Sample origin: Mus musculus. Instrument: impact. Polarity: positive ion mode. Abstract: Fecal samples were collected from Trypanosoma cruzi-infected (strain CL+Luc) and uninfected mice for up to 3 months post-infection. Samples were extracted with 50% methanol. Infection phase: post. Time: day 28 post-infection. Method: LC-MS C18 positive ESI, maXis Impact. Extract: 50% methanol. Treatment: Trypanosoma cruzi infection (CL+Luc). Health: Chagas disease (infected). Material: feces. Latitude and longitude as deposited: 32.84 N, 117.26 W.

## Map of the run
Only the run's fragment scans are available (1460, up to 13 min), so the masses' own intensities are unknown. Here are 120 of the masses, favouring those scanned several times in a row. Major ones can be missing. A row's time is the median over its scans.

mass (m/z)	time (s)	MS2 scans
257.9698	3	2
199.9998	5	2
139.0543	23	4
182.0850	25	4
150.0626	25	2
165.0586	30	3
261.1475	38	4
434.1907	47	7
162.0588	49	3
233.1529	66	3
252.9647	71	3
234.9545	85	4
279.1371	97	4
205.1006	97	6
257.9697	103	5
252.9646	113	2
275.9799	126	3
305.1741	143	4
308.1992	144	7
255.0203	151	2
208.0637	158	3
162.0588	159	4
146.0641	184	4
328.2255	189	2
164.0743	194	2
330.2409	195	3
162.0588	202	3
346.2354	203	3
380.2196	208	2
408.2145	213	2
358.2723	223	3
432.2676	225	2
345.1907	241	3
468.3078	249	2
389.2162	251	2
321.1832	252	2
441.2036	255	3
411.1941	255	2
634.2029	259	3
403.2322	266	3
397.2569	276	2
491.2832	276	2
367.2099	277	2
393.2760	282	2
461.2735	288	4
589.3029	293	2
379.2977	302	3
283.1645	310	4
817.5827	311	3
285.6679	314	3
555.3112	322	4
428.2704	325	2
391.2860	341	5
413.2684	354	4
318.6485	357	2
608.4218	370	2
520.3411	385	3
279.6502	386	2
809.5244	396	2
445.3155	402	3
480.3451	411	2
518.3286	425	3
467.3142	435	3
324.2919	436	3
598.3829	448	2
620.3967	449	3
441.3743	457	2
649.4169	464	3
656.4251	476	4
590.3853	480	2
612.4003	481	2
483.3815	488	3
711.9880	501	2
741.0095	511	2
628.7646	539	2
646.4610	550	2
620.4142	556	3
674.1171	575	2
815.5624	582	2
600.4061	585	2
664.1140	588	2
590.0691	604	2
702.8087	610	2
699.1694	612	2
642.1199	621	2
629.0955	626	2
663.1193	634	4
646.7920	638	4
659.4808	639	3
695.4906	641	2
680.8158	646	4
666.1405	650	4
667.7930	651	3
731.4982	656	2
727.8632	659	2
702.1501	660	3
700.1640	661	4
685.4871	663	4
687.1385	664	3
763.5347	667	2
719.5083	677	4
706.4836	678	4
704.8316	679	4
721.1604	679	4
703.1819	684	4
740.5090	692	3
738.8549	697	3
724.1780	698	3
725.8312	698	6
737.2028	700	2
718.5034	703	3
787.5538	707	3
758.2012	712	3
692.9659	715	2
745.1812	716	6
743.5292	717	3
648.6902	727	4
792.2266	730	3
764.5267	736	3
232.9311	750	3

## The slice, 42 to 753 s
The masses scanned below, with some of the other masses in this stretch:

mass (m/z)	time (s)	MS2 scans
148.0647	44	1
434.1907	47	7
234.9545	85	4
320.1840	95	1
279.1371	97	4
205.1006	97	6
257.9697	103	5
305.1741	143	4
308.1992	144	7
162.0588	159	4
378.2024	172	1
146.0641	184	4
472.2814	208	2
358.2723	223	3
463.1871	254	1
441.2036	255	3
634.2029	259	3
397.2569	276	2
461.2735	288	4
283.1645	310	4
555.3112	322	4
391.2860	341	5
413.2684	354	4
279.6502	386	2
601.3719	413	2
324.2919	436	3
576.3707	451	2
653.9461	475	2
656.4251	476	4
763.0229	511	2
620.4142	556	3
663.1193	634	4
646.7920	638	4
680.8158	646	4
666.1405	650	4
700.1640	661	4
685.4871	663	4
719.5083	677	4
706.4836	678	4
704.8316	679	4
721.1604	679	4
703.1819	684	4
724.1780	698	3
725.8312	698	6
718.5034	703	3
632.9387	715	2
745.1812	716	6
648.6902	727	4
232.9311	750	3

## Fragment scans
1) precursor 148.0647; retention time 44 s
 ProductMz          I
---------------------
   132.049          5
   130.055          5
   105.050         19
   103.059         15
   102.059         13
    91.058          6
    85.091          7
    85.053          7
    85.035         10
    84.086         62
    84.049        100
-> Precursor loses CH2O2 to 102.059, CH2O2 + H2O to 84.049.

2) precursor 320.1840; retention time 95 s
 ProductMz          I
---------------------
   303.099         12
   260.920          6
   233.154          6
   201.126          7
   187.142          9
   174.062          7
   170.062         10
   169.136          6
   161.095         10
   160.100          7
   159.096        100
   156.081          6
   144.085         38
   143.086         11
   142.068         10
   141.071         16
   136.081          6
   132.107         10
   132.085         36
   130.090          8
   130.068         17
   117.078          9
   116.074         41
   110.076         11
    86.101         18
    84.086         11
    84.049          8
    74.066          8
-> Tentative composition C13H26N3O6+. This scan alone may not settle the call. Much of the strong signal is not assigned to this ion.

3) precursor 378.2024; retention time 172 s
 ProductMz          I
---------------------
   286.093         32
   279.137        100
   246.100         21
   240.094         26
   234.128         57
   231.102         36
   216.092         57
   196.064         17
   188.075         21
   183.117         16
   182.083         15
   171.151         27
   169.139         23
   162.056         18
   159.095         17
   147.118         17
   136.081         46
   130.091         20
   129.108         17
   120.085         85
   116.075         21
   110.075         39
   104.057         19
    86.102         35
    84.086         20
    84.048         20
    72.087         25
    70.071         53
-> C17H29N3NaO5+; most likely C17H29N3O5 as [M+Na]+. No structure assigned. Class: Carboxylic acids and derivatives. Another ion of the same compound would help confirm this.
Fragment ions:
  279.137 C14H19N2O4+
  182.083 C9H12NO3+
  171.151 C9H19N2O+
  162.056 C9H8NO2+
  147.118 C11H15+

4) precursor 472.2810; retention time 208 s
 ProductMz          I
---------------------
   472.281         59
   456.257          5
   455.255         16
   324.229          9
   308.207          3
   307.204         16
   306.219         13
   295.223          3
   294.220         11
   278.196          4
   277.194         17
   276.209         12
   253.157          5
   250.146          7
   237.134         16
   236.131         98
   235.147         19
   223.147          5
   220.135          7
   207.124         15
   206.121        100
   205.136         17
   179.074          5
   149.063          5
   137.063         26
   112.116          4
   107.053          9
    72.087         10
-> Tentative composition C26H38N3O5+.
Fragment ions:
  472.281 precursor
  455.255 C26H35N2O5+
  324.229 C17H30N3O3+
  307.204 C17H27N2O3+
  306.219 C17H28N3O2+
  294.220 C16H28N3O2+
  277.194 C16H25N2O2+
  276.209 C16H26N3O+
  253.157 C13H21N2O3+
  250.146 C14H20NO3+
  236.131 C13H18NO3+
  235.147 C13H19N2O2+
  223.147 C12H19N2O2+
  220.135 C13H18NO2+
  206.121 C12H16NO2+
  205.136 C12H17N2O+
Ranked candidates for C26H37N3O5 [M+H]+:
  COc1cc(CCC(=O)NCCCN(CCCCN)C(=O)CCc2ccc(O)cc2)ccc1O (in silico): 0.07
  COc1cc(CCC(=O)NCCCCNCCCNC(=O)CCc2ccc(O)cc2)ccc1O (in silico): 0.03
  other: 0.90

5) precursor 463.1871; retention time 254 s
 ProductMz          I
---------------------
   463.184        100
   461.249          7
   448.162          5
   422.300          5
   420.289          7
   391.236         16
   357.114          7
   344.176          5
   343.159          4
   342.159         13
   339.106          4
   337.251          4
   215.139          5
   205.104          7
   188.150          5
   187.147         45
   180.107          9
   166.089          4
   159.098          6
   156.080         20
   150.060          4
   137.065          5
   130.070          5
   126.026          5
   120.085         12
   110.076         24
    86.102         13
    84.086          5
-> Composition C24H28N2NaO6+; not identified further. Another ion of the same compound would help confirm this.

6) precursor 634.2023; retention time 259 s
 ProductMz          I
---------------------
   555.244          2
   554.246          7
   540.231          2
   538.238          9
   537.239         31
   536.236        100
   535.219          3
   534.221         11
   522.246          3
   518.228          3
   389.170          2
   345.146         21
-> Tentative composition C34H28N5O8+. Another ion of the same compound would help confirm this. Much of the strong signal is not assigned to this ion.

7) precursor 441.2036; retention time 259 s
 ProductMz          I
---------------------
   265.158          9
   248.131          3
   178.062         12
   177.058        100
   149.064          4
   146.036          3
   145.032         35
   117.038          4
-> Neutral formula C24H28N2O6 ([M+H]+); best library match Diferuloyl putrescine, SMILES COc1cc(C=CC(=O)NCCCCNC(=O)C=Cc2ccc(O)c(OC)c2)ccc1O. Class: Benzenoids / Phenols.
Fragment ions:
  265.158 C14H21N2O3+ (piece *NCCCCNC(=O)C=Cc1ccc(O)c(OC)c1)
  248.131 C14H18NO3+ (piece *CCCCNC(=O)C=Cc1ccc(O)c(OC)c1)

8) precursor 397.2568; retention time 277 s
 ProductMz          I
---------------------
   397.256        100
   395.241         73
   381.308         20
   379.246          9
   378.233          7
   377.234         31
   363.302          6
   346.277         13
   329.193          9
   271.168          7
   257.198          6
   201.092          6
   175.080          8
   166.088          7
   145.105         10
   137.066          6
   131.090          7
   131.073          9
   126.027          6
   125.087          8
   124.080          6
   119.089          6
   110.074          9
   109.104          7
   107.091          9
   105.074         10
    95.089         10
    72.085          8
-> Precursor loses H2O to 379.246, C5H8 to 329.193. Formula candidates: C26H37OS+ 0.13.

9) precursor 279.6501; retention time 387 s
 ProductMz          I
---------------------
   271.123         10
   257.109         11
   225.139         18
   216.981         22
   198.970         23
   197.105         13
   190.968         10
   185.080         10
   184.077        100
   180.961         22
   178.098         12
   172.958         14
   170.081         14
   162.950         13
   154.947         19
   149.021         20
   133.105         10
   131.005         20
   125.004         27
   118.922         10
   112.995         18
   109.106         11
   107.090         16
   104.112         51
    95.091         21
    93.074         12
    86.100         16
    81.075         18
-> No annotation.

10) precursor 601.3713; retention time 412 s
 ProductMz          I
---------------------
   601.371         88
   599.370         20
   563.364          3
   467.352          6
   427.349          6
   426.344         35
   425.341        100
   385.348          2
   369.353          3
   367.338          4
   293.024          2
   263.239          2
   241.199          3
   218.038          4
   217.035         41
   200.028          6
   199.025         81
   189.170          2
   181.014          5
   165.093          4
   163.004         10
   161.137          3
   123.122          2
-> Tentative composition C33H54NaO8+. Another ion of the same compound would help confirm this.
Fragment ions:
  601.371 precursor
  425.341 C27H46NaO2+
  199.025 C8H7O6+
  181.014 C8H5O5+

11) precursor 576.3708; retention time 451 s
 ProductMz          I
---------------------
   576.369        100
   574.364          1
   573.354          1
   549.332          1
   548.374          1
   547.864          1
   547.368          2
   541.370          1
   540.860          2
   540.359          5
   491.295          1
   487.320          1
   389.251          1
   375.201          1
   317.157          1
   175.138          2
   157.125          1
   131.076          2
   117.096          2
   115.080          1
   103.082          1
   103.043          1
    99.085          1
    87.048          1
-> Precursor loses CO to 548.374.

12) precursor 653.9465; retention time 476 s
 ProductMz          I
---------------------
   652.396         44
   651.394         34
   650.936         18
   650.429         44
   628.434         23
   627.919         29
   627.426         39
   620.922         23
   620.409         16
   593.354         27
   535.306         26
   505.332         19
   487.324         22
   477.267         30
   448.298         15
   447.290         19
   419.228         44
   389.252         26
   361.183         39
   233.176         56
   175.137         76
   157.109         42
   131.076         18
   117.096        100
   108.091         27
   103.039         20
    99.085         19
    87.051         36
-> Unknown.

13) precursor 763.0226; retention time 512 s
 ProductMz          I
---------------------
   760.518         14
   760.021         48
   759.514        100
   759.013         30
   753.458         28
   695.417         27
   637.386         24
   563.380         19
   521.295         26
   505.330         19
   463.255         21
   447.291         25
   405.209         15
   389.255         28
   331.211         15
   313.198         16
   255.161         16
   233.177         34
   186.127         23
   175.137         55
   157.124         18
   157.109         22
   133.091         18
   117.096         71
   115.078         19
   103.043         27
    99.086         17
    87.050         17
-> No confident match or formula.

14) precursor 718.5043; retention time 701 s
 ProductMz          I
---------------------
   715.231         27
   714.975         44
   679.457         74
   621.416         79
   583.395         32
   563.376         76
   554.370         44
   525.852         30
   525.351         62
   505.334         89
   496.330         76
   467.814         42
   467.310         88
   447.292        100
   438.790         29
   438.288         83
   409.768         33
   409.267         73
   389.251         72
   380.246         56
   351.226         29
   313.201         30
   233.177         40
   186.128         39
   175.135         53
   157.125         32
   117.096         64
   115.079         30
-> Formula candidates: C38H73NO9P+ 0.25.

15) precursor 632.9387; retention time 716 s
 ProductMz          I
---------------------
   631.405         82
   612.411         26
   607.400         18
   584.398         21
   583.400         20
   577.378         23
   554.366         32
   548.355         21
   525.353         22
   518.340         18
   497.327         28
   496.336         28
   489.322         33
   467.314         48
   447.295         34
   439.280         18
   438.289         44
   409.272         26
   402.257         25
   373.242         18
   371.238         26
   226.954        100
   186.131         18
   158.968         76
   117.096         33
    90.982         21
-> Likely inorganic or metal-containing ion. This scan alone may not settle the call.

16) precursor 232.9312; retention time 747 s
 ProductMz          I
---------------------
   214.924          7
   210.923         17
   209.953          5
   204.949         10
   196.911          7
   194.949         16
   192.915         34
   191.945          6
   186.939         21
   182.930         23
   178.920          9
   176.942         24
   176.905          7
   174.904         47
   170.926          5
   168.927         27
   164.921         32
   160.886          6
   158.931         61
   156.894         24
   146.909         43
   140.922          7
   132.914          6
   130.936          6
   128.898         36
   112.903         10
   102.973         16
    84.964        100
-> Likely inorganic or metal-containing ion.

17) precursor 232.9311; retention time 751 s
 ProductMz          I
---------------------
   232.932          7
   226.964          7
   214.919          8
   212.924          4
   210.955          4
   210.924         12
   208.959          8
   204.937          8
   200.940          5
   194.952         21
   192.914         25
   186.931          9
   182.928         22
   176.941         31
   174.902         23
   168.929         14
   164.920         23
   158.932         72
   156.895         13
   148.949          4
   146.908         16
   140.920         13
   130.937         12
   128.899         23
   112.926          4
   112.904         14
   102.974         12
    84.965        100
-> Likely inorganic or metal-containing ion.

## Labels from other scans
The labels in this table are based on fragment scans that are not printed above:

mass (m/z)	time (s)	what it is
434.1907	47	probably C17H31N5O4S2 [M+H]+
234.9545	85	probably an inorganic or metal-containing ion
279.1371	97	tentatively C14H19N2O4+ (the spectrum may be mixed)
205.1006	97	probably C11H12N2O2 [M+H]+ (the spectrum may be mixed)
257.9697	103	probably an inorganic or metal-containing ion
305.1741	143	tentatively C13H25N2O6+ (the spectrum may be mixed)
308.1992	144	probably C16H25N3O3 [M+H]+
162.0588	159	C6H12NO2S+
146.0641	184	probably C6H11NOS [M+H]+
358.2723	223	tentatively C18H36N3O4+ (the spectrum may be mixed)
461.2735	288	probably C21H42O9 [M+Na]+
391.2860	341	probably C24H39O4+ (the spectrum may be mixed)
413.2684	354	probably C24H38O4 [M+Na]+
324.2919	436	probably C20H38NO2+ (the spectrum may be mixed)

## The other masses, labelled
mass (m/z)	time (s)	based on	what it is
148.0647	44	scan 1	unknown
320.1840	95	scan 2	tentatively C13H26N3O6+ (the spectrum may be mixed)
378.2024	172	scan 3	probably C17H29N3O5 [M+Na]+
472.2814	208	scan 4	tentatively C26H38N3O5+
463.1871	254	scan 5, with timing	probably [M+Na]+ of the molecule that gives 441.2036 (putatively Diferuloyl putrescine)
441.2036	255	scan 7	putatively Diferuloyl putrescine, C24H28N2O6 [M+H]+
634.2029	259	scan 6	tentatively C34H28N5O8+ (the spectrum may be mixed)
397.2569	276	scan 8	unknown
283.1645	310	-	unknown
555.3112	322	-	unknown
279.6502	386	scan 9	unknown
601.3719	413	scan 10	tentatively C33H54NaO8+
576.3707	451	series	probably an ethoxylated polymer, one of a series with steps of C2H4O
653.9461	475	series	probably an ethoxylated polymer, one of a series with steps of C2H4O
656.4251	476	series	probably an ethoxylated polymer, one of a series with steps of C2H4O
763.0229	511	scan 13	unknown
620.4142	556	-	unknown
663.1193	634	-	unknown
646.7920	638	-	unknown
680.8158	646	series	probably an ethoxylated polymer, one of a series with steps of C2H4O
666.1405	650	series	probably an ethoxylated polymer, one of a series with steps of C2H4O
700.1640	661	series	probably an ethoxylated polymer, one of a series with steps of C2H4O
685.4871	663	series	probably an ethoxylated polymer, one of a series with steps of C2H4O
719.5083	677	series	probably an ethoxylated polymer, one of a series with steps of C2H4O
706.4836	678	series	probably an ethoxylated polymer, one of a series with steps of C2H4O
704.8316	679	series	probably an ethoxylated polymer, one of a series with steps of C2H4O
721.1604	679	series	probably an ethoxylated polymer, one of a series with steps of C2H4O
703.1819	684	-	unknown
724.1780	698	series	probably an ethoxylated polymer, one of a series with steps of C2H4O
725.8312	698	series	probably an ethoxylated polymer, one of a series with steps of C2H4O
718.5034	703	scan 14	unknown
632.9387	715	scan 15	probably an inorganic or metal-containing ion
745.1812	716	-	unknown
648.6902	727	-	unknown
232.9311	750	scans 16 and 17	probably an inorganic or metal-containing ion

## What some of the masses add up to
- At 255 s, 2 masses probably come from one molecule, putatively Diferuloyl putrescine (C24H28N2O6): 441.2036 [M+H]+ and 463.1871 [M+Na]+.